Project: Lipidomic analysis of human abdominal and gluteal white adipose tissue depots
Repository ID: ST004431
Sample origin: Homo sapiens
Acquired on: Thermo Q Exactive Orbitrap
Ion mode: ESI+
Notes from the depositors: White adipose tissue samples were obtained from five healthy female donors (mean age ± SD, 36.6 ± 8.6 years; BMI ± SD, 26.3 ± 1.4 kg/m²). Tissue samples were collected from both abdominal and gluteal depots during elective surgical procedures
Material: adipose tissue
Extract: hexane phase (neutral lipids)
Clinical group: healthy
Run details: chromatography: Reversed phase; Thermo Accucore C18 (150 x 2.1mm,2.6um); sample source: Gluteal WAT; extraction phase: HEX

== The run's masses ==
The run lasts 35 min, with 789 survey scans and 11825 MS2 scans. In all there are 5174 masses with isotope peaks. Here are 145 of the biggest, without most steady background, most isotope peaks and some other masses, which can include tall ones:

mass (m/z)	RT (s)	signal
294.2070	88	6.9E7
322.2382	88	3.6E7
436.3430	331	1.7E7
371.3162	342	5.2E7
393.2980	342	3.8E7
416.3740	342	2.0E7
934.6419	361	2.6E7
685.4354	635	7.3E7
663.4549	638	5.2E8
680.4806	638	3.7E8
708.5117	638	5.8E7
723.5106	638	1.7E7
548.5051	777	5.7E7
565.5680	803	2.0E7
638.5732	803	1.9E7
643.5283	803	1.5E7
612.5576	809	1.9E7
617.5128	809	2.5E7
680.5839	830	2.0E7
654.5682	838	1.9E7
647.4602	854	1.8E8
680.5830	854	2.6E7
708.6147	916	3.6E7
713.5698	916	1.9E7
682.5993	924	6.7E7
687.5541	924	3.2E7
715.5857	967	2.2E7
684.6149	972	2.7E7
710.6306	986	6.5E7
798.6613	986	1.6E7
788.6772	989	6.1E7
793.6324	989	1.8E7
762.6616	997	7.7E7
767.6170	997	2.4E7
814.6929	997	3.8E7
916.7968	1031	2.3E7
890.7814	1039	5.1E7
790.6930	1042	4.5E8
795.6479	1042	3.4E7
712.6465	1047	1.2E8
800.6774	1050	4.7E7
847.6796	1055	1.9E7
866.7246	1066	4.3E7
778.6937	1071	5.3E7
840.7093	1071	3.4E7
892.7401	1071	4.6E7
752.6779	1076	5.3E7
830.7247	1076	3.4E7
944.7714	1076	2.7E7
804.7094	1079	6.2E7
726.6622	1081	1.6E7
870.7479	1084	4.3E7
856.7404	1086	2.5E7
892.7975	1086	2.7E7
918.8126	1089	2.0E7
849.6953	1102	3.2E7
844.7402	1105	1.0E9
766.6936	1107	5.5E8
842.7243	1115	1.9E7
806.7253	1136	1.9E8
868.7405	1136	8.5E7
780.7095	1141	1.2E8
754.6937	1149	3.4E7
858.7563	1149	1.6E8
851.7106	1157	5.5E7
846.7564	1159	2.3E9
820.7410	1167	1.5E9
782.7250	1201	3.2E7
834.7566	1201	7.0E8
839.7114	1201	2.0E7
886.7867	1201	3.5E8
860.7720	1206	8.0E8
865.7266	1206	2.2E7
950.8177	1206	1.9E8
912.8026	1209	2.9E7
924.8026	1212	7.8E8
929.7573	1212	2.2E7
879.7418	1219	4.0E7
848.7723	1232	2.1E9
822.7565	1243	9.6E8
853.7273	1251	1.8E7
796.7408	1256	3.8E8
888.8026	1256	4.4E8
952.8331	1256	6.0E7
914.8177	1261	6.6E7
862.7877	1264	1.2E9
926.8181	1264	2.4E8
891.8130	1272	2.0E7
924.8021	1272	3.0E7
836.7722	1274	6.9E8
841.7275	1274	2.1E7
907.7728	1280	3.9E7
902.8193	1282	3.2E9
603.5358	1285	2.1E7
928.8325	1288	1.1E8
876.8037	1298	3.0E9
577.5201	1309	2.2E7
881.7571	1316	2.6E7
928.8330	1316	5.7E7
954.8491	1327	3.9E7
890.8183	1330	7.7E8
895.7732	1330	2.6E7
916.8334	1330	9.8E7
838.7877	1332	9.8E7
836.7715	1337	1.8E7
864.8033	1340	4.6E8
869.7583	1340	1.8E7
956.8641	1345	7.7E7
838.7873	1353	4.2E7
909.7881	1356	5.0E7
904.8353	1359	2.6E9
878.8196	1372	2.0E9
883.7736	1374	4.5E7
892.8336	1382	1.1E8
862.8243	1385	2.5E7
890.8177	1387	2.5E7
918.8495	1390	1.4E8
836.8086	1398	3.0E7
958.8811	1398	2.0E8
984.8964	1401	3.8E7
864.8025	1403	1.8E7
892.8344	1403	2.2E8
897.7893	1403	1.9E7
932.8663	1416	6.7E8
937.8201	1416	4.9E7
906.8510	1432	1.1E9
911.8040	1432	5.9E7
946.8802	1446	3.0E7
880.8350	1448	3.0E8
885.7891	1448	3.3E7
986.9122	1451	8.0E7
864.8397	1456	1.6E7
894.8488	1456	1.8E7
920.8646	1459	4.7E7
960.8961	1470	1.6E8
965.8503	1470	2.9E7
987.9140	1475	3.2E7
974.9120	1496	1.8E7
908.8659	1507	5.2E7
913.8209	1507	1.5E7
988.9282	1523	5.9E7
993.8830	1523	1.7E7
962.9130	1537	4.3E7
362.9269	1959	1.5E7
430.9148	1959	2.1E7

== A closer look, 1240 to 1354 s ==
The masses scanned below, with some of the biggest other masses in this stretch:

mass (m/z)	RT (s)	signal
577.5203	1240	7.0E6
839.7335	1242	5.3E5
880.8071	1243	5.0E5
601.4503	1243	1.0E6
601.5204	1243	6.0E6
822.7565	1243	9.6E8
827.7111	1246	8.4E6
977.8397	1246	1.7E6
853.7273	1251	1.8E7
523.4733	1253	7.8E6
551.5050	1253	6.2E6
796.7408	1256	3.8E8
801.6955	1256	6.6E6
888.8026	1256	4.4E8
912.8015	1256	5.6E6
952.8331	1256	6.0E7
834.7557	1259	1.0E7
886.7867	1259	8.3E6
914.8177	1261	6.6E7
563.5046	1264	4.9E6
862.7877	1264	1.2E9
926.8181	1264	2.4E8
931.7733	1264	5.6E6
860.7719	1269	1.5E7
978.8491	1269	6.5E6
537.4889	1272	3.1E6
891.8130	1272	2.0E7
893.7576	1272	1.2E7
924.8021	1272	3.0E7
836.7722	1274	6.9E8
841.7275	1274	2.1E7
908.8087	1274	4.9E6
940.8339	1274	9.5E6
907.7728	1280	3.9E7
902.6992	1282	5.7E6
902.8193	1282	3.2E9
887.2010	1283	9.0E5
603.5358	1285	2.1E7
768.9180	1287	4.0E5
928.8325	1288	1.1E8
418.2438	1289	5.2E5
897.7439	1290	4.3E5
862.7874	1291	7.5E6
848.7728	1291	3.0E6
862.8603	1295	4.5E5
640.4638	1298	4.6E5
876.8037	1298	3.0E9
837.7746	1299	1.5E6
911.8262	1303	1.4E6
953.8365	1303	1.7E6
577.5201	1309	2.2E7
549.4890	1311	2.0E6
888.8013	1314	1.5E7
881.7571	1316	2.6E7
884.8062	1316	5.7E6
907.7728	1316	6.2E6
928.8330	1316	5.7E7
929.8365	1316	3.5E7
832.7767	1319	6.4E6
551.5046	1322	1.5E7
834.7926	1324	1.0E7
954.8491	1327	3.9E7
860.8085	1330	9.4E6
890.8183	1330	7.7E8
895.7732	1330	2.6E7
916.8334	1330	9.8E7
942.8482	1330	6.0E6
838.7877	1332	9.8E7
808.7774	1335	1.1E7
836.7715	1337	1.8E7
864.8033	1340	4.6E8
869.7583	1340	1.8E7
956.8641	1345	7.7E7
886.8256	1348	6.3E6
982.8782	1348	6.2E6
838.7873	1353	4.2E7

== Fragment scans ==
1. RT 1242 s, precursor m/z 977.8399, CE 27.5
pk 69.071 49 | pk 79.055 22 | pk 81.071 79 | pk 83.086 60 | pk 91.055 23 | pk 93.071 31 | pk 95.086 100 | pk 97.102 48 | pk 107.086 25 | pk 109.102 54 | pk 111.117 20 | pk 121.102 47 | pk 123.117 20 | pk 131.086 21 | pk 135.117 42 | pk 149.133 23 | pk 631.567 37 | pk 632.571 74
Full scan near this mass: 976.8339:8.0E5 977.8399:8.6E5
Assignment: Ion formula probably C63H110NO6+.

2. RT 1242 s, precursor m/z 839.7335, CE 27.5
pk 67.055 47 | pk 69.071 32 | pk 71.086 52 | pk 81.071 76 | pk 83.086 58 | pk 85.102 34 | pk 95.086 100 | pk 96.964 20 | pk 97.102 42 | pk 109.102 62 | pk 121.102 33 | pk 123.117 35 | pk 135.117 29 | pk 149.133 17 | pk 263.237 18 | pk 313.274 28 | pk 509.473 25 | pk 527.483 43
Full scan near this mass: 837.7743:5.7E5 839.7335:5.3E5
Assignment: Low-mass fragments fit 109.102 C8H13+, 97.102 C7H13+, 95.086 C7H11+, 85.102 C6H13+, 83.086 C6H11+, 81.071 C6H9+, 71.086 C5H11+, 69.071 C5H9+, 67.055 C5H7+. No formula scored well. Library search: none.

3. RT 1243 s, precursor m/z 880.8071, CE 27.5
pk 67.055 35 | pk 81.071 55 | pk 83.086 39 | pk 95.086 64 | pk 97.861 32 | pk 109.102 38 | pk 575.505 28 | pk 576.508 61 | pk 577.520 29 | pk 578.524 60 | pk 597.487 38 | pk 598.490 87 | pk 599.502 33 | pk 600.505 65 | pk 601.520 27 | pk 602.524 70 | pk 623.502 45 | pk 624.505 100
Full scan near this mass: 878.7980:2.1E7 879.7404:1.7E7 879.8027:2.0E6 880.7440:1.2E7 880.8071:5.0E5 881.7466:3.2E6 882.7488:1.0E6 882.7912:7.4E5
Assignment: Low-mass fragments fit 109.102 C8H13+, 95.086 C7H11+, 83.086 C6H11+, 81.071 C6H9+, 67.055 C5H7+. No formula scored well. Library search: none. The spectrum may be mixed.

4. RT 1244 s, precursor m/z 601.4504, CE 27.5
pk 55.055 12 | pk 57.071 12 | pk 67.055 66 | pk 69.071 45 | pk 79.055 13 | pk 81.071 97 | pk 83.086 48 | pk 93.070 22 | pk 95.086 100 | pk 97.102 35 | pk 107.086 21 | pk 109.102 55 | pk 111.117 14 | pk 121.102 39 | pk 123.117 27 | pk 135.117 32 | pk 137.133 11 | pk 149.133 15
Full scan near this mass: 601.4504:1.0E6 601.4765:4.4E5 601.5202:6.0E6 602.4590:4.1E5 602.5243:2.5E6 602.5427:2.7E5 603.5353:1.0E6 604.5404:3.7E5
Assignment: Low-mass fragments fit 111.117 C8H15+, 109.102 C8H13+, 107.086 C8H11+, 97.102 C7H13+, 95.086 C7H11+, 93.070 C7H9+, 83.086 C6H11+, 81.071 C6H9+, 79.055 C6H7+, 69.071 C5H9+, 67.055 C5H7+, 57.071 C4H9+. Tentative formulas, best first: C34H65O6S+ 0.16; C36H62N2O3P+ 0.09. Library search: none. The spectrum may be mixed.

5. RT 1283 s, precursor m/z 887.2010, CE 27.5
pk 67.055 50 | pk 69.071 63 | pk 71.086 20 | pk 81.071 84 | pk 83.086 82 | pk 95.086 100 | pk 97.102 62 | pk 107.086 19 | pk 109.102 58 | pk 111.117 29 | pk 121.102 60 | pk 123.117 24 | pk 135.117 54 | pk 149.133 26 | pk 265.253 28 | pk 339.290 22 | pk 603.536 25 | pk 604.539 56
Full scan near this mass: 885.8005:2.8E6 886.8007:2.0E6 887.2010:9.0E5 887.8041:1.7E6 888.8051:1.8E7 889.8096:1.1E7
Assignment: Low-mass fragments fit 111.117 C8H15+, 109.102 C8H13+, 107.086 C8H11+, 97.102 C7H13+, 95.086 C7H11+, 83.086 C6H11+, 81.071 C6H9+, 71.086 C5H11+, 69.071 C5H9+, 67.055 C5H7+. No formula scored well. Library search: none. The spectrum may be mixed.

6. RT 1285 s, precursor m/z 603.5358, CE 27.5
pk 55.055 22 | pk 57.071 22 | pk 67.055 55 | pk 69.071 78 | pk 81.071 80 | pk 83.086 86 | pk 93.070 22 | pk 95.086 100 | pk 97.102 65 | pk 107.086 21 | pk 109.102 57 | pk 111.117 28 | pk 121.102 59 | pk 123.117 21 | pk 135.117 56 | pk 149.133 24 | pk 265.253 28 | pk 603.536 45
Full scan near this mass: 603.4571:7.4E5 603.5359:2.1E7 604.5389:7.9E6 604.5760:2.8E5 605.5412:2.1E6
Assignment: Composition C39H71O4+; not identified further. Estimated probability 1.00.
Annotated peaks:
- m/z 55.055 C4H7+
- m/z 57.071 C4H9+
- m/z 67.055 C5H7+
- m/z 69.071 C5H9+
- m/z 81.071 C6H9+
- m/z 83.086 C6H11+
- m/z 93.070 C7H9+
- m/z 95.086 C7H11+
- m/z 97.102 C7H13+
- m/z 107.086 C8H11+
- m/z 109.102 C8H13+
- m/z 111.117 C8H15+
- m/z 603.536 precursor

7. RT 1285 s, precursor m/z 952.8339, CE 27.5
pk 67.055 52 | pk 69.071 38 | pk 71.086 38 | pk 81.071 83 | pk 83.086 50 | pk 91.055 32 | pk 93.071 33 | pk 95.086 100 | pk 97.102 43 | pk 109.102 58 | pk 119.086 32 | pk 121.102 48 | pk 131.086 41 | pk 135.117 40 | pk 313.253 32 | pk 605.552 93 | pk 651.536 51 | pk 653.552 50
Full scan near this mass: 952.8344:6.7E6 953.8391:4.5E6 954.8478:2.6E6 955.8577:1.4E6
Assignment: triacylglycerol; TG 58:6; C61H106O6; [M+NH4]+.
Annotated peaks:
- m/z 67.055 C5H7+
- m/z 69.071 C5H9+
- m/z 71.086 C5H11+
- m/z 81.071 C6H9+
- m/z 83.086 C6H11+
- m/z 91.055 C7H7+
- m/z 93.071 C7H9+
- m/z 95.086 C7H11+
- m/z 97.102 C7H13+
- m/z 109.102 C8H13+
- m/z 119.086 C9H11+
- m/z 131.086 C10H11+
- m/z 313.253 C22H33O+
- m/z 605.552 C39H73O4+
- m/z 651.536 C43H71O4+
- m/z 653.552 C43H73O4+

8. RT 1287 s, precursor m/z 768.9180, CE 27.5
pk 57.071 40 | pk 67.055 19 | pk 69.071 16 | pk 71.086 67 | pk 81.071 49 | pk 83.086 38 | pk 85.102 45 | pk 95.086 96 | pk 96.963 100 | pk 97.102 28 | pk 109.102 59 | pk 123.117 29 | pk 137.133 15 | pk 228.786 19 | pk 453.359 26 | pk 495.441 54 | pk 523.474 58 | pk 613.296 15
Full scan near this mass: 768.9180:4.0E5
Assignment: Low-mass fragments fit 109.102 C8H13+, 97.102 C7H13+, 95.086 C7H11+, 85.102 C6H13+, 83.086 C6H11+, 81.071 C6H9+, 71.086 C5H11+, 69.071 C5H9+, 67.055 C5H7+. No formula scored well. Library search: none.

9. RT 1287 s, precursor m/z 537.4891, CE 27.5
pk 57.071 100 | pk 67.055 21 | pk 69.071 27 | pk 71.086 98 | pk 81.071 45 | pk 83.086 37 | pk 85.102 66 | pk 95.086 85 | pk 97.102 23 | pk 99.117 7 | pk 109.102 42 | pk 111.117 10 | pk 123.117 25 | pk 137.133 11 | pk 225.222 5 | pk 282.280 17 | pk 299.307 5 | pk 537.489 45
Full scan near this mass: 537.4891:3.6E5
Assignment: Ion formula probably C34H65O4+.
Annotated peaks:
- m/z 57.071 C4H9+
- m/z 67.055 C5H7+
- m/z 69.071 C5H9+
- m/z 71.086 C5H11+
- m/z 81.071 C6H9+
- m/z 83.086 C6H11+
- m/z 85.102 C6H13+
- m/z 95.086 C7H11+
- m/z 97.102 C7H13+
- m/z 99.117 C7H15+
- m/z 109.102 C8H13+
- m/z 111.117 C8H15+
- m/z 225.222 C15H29O+
- m/z 537.489 precursor

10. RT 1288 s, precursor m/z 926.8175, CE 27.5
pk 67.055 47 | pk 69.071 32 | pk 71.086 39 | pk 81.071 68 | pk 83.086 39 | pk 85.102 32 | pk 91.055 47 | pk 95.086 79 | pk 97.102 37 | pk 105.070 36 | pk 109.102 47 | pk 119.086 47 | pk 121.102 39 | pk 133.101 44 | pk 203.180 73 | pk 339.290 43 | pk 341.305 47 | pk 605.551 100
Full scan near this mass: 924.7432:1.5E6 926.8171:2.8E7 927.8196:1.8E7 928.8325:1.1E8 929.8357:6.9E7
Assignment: Level 3: TG 56:5 | C59H104O6 | [M+NH4]+.
Annotated peaks:
- m/z 67.055 C5H7+
- m/z 69.071 C5H9+
- m/z 71.086 C5H11+
- m/z 81.071 C6H9+
- m/z 83.086 C6H11+
- m/z 85.102 C6H13+
- m/z 91.055 C7H7+
- m/z 95.086 C7H11+
- m/z 97.102 C7H13+
- m/z 105.070 C8H9+
- m/z 109.102 C8H13+
- m/z 119.086 C9H11+
- m/z 133.101 C10H13+
- m/z 203.180 C15H23+
- m/z 605.551 C39H73O4+

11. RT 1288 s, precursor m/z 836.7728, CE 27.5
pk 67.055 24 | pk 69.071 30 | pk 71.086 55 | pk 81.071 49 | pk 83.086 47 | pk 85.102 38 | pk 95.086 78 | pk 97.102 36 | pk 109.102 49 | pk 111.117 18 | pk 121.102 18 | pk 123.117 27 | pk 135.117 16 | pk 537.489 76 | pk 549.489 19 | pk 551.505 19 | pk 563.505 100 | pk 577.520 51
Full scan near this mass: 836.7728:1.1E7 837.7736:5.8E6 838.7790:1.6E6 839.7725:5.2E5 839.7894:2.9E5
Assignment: triacylglycerol; TG 49:1; C52H98O6; [M+NH4]+.
Annotated peaks:
- m/z 67.055 C5H7+
- m/z 69.071 C5H9+
- m/z 71.086 C5H11+
- m/z 81.071 C6H9+
- m/z 83.086 C6H11+
- m/z 85.102 C6H13+
- m/z 95.086 C7H11+
- m/z 97.102 C7H13+
- m/z 109.102 C8H13+
- m/z 111.117 C8H15+
- m/z 537.489 C34H65O4+
- m/z 549.489 C35H65O4+
- m/z 551.505 C35H67O4+
- m/z 563.505 C36H67O4+
- m/z 577.520 C37H69O4+

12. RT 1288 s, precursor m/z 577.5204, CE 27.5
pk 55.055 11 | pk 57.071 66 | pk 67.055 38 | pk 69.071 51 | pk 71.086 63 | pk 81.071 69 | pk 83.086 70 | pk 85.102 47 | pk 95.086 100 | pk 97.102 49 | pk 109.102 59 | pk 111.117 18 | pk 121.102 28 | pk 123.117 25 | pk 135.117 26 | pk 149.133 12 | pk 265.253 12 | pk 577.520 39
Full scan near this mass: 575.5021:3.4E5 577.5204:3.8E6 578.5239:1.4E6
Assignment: Composition C37H69O4+; not identified further. Estimated probability 1.00. Class: Glycerolipids.
Annotated peaks:
- m/z 55.055 C4H7+
- m/z 57.071 C4H9+
- m/z 67.055 C5H7+
- m/z 69.071 C5H9+
- m/z 71.086 C5H11+
- m/z 81.071 C6H9+
- m/z 83.086 C6H11+
- m/z 85.102 C6H13+
- m/z 95.086 C7H11+
- m/z 97.102 C7H13+
- m/z 109.102 C8H13+
- m/z 111.117 C8H15+
- m/z 577.520 precursor

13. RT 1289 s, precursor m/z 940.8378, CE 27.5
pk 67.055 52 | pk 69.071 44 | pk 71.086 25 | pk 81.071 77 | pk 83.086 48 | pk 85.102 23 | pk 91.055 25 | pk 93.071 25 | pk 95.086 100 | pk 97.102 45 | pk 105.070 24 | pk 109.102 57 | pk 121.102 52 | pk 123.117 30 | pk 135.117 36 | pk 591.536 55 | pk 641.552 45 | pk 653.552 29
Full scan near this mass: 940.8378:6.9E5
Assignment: C60H110NO6+; most likely C60H106O6 as [M+NH4]+. No structure assigned. Estimated probability 0.94.
Annotated peaks:
- m/z 67.055 C5H7+
- m/z 69.071 C5H9+
- m/z 71.086 C5H11+
- m/z 81.071 C6H9+
- m/z 83.086 C6H11+
- m/z 85.102 C6H13+
- m/z 91.055 C7H7+
- m/z 93.071 C7H9+
- m/z 95.086 C7H11+
- m/z 97.102 C7H13+
- m/z 105.070 C8H9+
- m/z 109.102 C8H13+
- m/z 591.536 C38H71O4+
- m/z 641.552 C42H73O4+
- m/z 653.552 C43H73O4+

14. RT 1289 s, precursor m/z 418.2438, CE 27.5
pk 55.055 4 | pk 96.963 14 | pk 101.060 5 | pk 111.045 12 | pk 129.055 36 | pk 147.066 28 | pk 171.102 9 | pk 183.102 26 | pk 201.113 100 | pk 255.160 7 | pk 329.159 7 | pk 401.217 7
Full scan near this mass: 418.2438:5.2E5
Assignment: Composition C20H36NO8+; not identified further. Estimated probability 1.00.
Annotated peaks:
- m/z 101.060 C5H9O2+
- m/z 111.045 C6H7O2+
- m/z 129.055 C6H9O3+
- m/z 147.066 C6H11O4+
- m/z 171.102 C9H15O3+
- m/z 183.102 C10H15O3+
- m/z 201.113 C10H17O4+
- m/z 255.160 C14H23O4+ loss of C6H13NO4

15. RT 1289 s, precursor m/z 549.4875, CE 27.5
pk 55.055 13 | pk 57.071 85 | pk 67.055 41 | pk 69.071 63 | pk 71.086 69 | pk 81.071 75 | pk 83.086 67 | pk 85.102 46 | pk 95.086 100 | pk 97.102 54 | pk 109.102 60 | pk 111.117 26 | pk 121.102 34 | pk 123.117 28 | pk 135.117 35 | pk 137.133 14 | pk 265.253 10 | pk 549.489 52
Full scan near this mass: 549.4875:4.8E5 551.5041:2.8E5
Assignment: C35H65O4+; most likely C35H66O5 as [M+H-H2O]+. No structure assigned. Estimated probability 0.97.
Annotated peaks:
- m/z 55.055 C4H7+
- m/z 57.071 C4H9+
- m/z 67.055 C5H7+
- m/z 69.071 C5H9+
- m/z 71.086 C5H11+
- m/z 81.071 C6H9+
- m/z 83.086 C6H11+
- m/z 85.102 C6H13+
- m/z 95.086 C7H11+
- m/z 97.102 C7H13+
- m/z 109.102 C8H13+
- m/z 111.117 C8H15+
- m/z 549.489 precursor

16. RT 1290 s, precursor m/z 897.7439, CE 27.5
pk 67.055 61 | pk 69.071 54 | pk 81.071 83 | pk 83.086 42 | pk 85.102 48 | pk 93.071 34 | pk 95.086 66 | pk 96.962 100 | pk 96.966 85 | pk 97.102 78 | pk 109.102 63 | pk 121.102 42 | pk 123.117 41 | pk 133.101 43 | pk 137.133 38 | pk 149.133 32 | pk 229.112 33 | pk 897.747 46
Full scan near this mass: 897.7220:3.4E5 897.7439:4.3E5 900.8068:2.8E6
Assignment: Low-mass fragments fit 133.101 C10H13+, 109.102 C8H13+, 97.102 C7H13+, 95.086 C7H11+, 93.071 C7H9+, 85.102 C6H13+, 83.086 C6H11+, 81.071 C6H9+, 69.071 C5H9+, 67.055 C5H7+. No formula scored well. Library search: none.

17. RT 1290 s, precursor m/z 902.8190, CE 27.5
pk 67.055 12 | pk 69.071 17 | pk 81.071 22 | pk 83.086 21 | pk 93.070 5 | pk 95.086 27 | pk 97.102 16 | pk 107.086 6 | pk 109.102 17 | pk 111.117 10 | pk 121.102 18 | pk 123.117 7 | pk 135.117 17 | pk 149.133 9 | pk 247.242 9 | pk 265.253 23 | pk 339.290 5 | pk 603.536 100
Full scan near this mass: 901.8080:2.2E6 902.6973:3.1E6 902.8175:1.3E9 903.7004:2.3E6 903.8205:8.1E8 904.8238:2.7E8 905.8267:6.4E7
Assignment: Lipid: TG 54:3 (C57H104O6, [M+NH4]+).
Annotated peaks:
- m/z 67.055 C5H7+
- m/z 69.071 C5H9+
- m/z 81.071 C6H9+
- m/z 83.086 C6H11+
- m/z 93.070 C7H9+
- m/z 95.086 C7H11+
- m/z 97.102 C7H13+
- m/z 107.086 C8H11+
- m/z 109.102 C8H13+
- m/z 111.117 C8H15+
- m/z 247.242 C18H31+
- m/z 265.253 C18H33O+
- m/z 603.536 C39H71O4+

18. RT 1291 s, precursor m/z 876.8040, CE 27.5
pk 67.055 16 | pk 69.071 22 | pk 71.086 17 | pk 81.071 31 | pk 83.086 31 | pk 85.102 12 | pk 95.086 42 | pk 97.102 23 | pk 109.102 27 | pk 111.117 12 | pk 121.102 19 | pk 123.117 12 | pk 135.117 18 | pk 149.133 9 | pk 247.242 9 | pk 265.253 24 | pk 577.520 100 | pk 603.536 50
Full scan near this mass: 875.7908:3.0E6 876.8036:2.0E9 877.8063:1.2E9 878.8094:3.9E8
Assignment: Level 3: TG 52:2 | C55H102O6 | [M+NH4]+.
Annotated peaks:
- m/z 67.055 C5H7+
- m/z 69.071 C5H9+
- m/z 71.086 C5H11+
- m/z 81.071 C6H9+
- m/z 83.086 C6H11+
- m/z 85.102 C6H13+
- m/z 95.086 C7H11+
- m/z 97.102 C7H13+
- m/z 109.102 C8H13+
- m/z 111.117 C8H15+
- m/z 247.242 C18H31+
- m/z 577.520 C37H69O4+
- m/z 603.536 C39H71O4+

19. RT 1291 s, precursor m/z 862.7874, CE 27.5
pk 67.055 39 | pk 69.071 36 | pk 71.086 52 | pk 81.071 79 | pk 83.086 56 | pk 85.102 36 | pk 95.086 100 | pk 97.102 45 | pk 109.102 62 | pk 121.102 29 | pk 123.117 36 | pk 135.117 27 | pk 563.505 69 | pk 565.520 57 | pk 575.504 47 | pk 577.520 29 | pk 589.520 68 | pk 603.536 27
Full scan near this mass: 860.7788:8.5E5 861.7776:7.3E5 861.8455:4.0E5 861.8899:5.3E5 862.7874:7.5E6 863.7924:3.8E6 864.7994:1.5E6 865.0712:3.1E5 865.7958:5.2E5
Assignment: Level 3: TG 51:2 | C54H100O6 | [M+NH4]+.
Annotated peaks:
- m/z 67.055 C5H7+
- m/z 69.071 C5H9+
- m/z 71.086 C5H11+
- m/z 81.071 C6H9+
- m/z 83.086 C6H11+
- m/z 85.102 C6H13+
- m/z 95.086 C7H11+
- m/z 97.102 C7H13+
- m/z 109.102 C8H13+
- m/z 563.505 C36H67O4+
- m/z 565.520 C36H69O4+
- m/z 575.504 C37H67O4+
- m/z 577.520 C37H69O4+
- m/z 589.520 C38H69O4+
- m/z 603.536 C39H71O4+

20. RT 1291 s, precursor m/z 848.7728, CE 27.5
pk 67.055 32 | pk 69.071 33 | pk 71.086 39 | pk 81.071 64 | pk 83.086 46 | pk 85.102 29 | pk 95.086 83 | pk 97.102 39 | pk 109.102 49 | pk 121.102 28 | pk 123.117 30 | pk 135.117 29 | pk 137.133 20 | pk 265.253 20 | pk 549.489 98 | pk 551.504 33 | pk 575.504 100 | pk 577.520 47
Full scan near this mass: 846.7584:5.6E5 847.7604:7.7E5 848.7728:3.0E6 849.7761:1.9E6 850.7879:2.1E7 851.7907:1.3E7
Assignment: Level 3: TG 50:2 | C53H98O6 | [M+NH4]+. Only the total of carbons and double bonds is known.
Annotated peaks:
- m/z 67.055 C5H7+
- m/z 69.071 C5H9+
- m/z 71.086 C5H11+
- m/z 81.071 C6H9+
- m/z 83.086 C6H11+
- m/z 85.102 C6H13+
- m/z 95.086 C7H11+
- m/z 97.102 C7H13+
- m/z 109.102 C8H13+
- m/z 265.253 C18H33O+
- m/z 549.489 C35H65O4+
- m/z 551.504 C35H67O4+
- m/z 575.504 C37H67O4+
- m/z 577.520 C37H69O4+

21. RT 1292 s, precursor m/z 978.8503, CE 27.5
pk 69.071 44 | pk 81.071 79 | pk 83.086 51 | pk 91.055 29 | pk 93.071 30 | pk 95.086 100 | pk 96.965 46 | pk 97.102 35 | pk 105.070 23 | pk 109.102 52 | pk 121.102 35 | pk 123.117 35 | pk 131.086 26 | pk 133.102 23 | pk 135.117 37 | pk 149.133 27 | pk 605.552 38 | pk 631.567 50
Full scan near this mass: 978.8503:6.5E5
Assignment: Composition C63H112NO6+; not identified further. Estimated probability 1.00. Class: Glycerolipids.
Annotated peaks:
- m/z 69.071 C5H9+
- m/z 81.071 C6H9+
- m/z 83.086 C6H11+
- m/z 91.055 C7H7+
- m/z 93.071 C7H9+
- m/z 95.086 C7H11+
- m/z 97.102 C7H13+
- m/z 105.070 C8H9+
- m/z 109.102 C8H13+
- m/z 131.086 C10H11+
- m/z 133.102 C10H13+
- m/z 605.552 C39H73O4+
- m/z 631.567 C41H75O4+

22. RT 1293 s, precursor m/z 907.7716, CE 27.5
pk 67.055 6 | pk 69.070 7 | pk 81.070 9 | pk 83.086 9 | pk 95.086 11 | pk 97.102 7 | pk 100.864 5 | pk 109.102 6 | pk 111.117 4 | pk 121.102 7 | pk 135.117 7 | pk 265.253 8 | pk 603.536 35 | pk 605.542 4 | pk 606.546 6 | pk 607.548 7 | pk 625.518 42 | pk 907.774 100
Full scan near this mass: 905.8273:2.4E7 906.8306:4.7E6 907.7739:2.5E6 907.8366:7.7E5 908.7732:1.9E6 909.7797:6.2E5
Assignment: Elutes with scan 17, and together they fit one molecule, C57H104O6, as [M+NH4]+ there and [M+Na]+ here. Level 3: C57H104O6 | [M+Na]+ | TG 54:3 or isomer.
Annotated peaks:
- m/z 69.070 C5H9+
- m/z 81.070 C6H9+
- m/z 83.086 C6H11+
- m/z 95.086 C7H11+
- m/z 97.102 C7H13+
- m/z 109.102 C8H13+
- m/z 111.117 C8H15+
- m/z 265.253 C18H33O+
- m/z 625.518 C39H70NaO4+
- m/z 907.774 precursor

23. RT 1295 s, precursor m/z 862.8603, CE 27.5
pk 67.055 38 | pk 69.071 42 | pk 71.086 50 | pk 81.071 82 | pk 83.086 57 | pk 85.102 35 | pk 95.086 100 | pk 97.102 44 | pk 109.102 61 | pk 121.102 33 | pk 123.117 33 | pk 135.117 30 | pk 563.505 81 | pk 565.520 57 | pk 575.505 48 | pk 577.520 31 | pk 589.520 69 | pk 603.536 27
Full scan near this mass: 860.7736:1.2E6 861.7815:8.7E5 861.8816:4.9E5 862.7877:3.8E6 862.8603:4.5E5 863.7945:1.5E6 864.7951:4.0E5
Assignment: Low-mass fragments fit 109.102 C8H13+, 97.102 C7H13+, 95.086 C7H11+, 85.102 C6H13+, 83.086 C6H11+, 81.071 C6H9+, 71.086 C5H11+, 69.071 C5H9+, 67.055 C5H7+. No formula scored well. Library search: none. The spectrum may be mixed.

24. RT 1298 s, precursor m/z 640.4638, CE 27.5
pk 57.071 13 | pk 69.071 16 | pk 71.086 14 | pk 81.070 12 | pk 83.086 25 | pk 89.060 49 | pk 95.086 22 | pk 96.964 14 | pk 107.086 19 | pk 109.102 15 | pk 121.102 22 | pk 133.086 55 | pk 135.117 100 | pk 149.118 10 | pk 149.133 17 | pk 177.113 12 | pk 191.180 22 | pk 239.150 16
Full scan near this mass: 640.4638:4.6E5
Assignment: Ion formula probably C32H66NO11+. The call may need more than this one scan. Estimated probability 0.79.
Annotated peaks:
- m/z 57.071 C4H9+
- m/z 69.071 C5H9+
- m/z 71.086 C5H11+
- m/z 81.070 C6H9+
- m/z 83.086 C6H11+
- m/z 89.060 C4H9O2+
- m/z 95.086 C7H11+
- m/z 107.086 C8H11+
- m/z 109.102 C8H13+
- m/z 133.086 C6H13O3+
- m/z 177.113 C8H17O4+
- m/z 191.180 C14H23+
- m/z 239.150 C10H23O6+

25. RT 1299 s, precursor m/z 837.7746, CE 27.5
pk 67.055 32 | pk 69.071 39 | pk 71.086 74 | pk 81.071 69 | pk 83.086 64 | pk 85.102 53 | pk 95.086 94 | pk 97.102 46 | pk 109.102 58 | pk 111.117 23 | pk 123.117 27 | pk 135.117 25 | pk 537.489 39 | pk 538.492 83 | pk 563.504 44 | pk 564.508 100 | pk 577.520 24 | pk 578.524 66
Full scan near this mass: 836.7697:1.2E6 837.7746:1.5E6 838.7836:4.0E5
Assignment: Composition C52H102NO6+; not identified further. What was isolated is the M+1 isotope of that ion. Estimated probability 0.97.

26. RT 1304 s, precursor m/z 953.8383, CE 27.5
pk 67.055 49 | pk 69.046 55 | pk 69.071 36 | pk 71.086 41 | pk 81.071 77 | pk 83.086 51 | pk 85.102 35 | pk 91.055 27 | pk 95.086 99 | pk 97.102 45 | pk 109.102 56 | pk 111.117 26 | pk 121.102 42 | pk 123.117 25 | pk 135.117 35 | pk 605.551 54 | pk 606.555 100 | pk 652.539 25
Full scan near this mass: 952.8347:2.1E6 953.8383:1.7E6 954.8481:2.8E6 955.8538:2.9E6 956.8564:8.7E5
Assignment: Composition C61H110NO6+; not identified further. What was isolated is the M+1 isotope of that ion. Estimated probability 0.98.

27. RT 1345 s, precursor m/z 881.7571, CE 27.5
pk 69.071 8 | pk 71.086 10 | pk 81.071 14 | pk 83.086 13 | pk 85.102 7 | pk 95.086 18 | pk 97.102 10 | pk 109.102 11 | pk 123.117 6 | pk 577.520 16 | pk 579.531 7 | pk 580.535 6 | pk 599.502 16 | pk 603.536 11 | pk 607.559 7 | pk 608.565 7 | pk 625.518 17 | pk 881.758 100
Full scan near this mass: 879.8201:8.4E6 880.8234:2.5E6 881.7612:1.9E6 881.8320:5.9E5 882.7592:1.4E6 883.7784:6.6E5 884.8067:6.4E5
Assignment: C55H102NaO6+; most likely C55H102O6 as [M+Na]+. No structure assigned. Estimated probability 0.88.
Annotated peaks:
- m/z 69.071 C5H9+
- m/z 71.086 C5H11+
- m/z 81.071 C6H9+
- m/z 83.086 C6H11+
- m/z 85.102 C6H13+
- m/z 95.086 C7H11+
- m/z 97.102 C7H13+
- m/z 109.102 C8H13+
- m/z 599.502 C37H68NaO4+
- m/z 625.518 C39H70NaO4+
- m/z 881.758 precursor

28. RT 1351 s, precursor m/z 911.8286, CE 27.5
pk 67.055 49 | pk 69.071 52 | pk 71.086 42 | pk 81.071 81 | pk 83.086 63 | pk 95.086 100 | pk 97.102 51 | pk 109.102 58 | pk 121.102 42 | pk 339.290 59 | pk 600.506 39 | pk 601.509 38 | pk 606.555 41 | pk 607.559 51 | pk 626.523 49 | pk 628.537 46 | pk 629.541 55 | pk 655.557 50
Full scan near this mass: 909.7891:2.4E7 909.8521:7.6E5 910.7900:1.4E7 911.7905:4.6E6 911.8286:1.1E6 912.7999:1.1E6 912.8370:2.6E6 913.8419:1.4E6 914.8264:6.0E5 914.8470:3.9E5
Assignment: Low-mass fragments fit 109.102 C8H13+, 97.102 C7H13+, 95.086 C7H11+, 83.086 C6H11+, 81.071 C6H9+, 71.086 C5H11+, 69.071 C5H9+, 67.055 C5H7+. No formula scored well. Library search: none. The spectrum may be mixed.

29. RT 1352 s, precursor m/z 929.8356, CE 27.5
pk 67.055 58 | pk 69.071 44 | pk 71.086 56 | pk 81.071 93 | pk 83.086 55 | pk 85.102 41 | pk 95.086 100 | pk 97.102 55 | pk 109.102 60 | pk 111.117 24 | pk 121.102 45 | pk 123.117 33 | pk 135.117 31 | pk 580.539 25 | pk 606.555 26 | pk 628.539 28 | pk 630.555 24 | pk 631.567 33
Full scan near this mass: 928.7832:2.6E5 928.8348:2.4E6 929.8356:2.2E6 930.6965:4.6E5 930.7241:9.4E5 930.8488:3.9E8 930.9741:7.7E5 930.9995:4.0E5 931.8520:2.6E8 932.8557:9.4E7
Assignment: Ion formula probably C59H110NO6+.

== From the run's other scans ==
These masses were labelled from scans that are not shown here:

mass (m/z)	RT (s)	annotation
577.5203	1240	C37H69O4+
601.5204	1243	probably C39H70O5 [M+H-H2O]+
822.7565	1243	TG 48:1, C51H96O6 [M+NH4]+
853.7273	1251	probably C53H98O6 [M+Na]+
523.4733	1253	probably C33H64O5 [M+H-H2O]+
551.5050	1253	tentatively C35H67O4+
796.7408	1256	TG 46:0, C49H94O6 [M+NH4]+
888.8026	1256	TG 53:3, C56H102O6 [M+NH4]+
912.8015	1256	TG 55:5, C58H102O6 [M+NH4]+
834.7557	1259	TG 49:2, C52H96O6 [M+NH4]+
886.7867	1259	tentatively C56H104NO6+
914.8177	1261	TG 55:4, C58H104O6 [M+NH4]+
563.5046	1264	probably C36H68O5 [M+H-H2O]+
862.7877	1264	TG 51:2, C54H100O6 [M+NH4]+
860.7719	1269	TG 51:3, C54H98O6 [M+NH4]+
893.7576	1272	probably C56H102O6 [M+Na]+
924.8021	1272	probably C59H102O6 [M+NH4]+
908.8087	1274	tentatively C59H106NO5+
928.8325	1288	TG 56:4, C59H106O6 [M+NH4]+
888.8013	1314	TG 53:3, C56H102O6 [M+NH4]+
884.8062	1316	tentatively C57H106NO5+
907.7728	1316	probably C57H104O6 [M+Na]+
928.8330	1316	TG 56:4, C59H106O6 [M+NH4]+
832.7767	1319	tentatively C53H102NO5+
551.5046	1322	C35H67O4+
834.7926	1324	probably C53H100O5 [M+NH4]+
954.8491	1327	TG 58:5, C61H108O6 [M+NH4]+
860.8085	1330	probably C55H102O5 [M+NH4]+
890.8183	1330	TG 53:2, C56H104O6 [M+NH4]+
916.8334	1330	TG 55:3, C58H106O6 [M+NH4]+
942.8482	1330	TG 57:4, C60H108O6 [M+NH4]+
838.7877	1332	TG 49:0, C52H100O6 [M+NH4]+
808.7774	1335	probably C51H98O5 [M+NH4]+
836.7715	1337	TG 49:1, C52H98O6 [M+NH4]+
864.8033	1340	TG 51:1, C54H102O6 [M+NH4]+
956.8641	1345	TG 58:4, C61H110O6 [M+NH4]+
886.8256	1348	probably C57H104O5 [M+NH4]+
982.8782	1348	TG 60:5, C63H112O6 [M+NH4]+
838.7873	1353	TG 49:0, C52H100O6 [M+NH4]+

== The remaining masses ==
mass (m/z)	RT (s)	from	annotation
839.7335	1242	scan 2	not assigned
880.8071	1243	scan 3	not assigned
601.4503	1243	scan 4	not assigned
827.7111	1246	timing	probably [M+Na]+ of the molecule that gives 822.7565 (TG 48:1)
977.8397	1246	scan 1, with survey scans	probably an isotope peak of 976.8343
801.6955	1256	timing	probably [M+Na]+ of the molecule that gives 796.7408 (TG 46:0)
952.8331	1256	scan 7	TG 58:6, C61H106O6 [M+NH4]+
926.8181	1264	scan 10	TG 56:5, C59H104O6 [M+NH4]+
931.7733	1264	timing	probably [M+Na]+ of the molecule that gives 926.8181 (TG 56:5)
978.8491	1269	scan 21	C63H112NO6+
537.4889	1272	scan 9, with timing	C34H65O4+, probably an in-source fragment of the molecule that gives 836.7722 (TG 49:1)
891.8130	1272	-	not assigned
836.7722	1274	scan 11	TG 49:1, C52H98O6 [M+NH4]+
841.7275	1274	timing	probably [M+Na]+ of the molecule that gives 836.7722 (TG 49:1)
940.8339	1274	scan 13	probably C60H106O6 [M+NH4]+
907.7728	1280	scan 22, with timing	probably [M+Na]+ of the molecule that gives 902.8193 (TG 54:3)
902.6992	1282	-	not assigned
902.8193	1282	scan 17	TG 54:3, C57H104O6 [M+NH4]+
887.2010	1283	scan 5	not assigned
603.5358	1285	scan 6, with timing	C39H71O4+, probably an in-source fragment of the molecule that gives 902.8193 (TG 54:3)
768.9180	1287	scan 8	not assigned
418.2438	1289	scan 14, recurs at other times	C20H36NO8+ (perhaps background, or a peak's tail)
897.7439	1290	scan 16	not assigned
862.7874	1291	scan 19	TG 51:2, C54H100O6 [M+NH4]+
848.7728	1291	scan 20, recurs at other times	TG 50:2, C53H98O6 [M+NH4]+ (perhaps background, or a peak's tail)
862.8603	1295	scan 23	not assigned
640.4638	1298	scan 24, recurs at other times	tentatively C32H66NO11+ (perhaps background, or a peak's tail)
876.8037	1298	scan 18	TG 52:2, C55H102O6 [M+NH4]+
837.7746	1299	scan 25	perhaps an isotope peak of C52H102NO6+
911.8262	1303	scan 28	not assigned
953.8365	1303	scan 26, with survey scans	probably an isotope peak of 952.8334
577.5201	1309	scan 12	C37H69O4+
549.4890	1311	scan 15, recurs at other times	probably C35H66O5 [M+H-H2O]+ (perhaps background, or a peak's tail)
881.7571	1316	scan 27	probably C55H102O6 [M+Na]+
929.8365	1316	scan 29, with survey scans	probably an isotope peak of 928.8330
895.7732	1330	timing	probably [M+Na]+ of the molecule that gives 890.8183 (TG 53:2)
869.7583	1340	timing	probably [M+Na]+ of the molecule that gives 864.8033 (TG 51:1)

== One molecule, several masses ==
- At 1243 s, 2 masses probably come from one molecule, TG 48:1 (C51H96O6): 822.7565 [M+NH4]+ and 827.7111 [M+Na]+.
- At 1256 s, 2 masses probably come from one molecule, TG 46:0 (C49H94O6): 796.7408 [M+NH4]+ and 801.6955 [M+Na]+.
- At 1264 s, 2 masses probably come from one molecule, TG 56:5 (C59H104O6): 926.8181 [M+NH4]+ and 931.7733 [M+Na]+.
- At 1274 s, 3 masses probably come from one molecule, TG 49:1 (C52H98O6): 836.7722 [M+NH4]+, 841.7275 [M+Na]+ and 537.4889 fragment.
- At 1282 s, 3 masses probably come from one molecule, TG 54:3 (C57H104O6): 902.8193 [M+NH4]+, 907.7728 [M+Na]+ and 603.5358 fragment.
- At 1330 s, 2 masses probably come from one molecule, TG 53:2 (C56H104O6): 890.8183 [M+NH4]+ and 895.7732 [M+Na]+.
- At 1340 s, 2 masses probably come from one molecule, TG 51:1 (C54H102O6): 864.8033 [M+NH4]+ and 869.7583 [M+Na]+.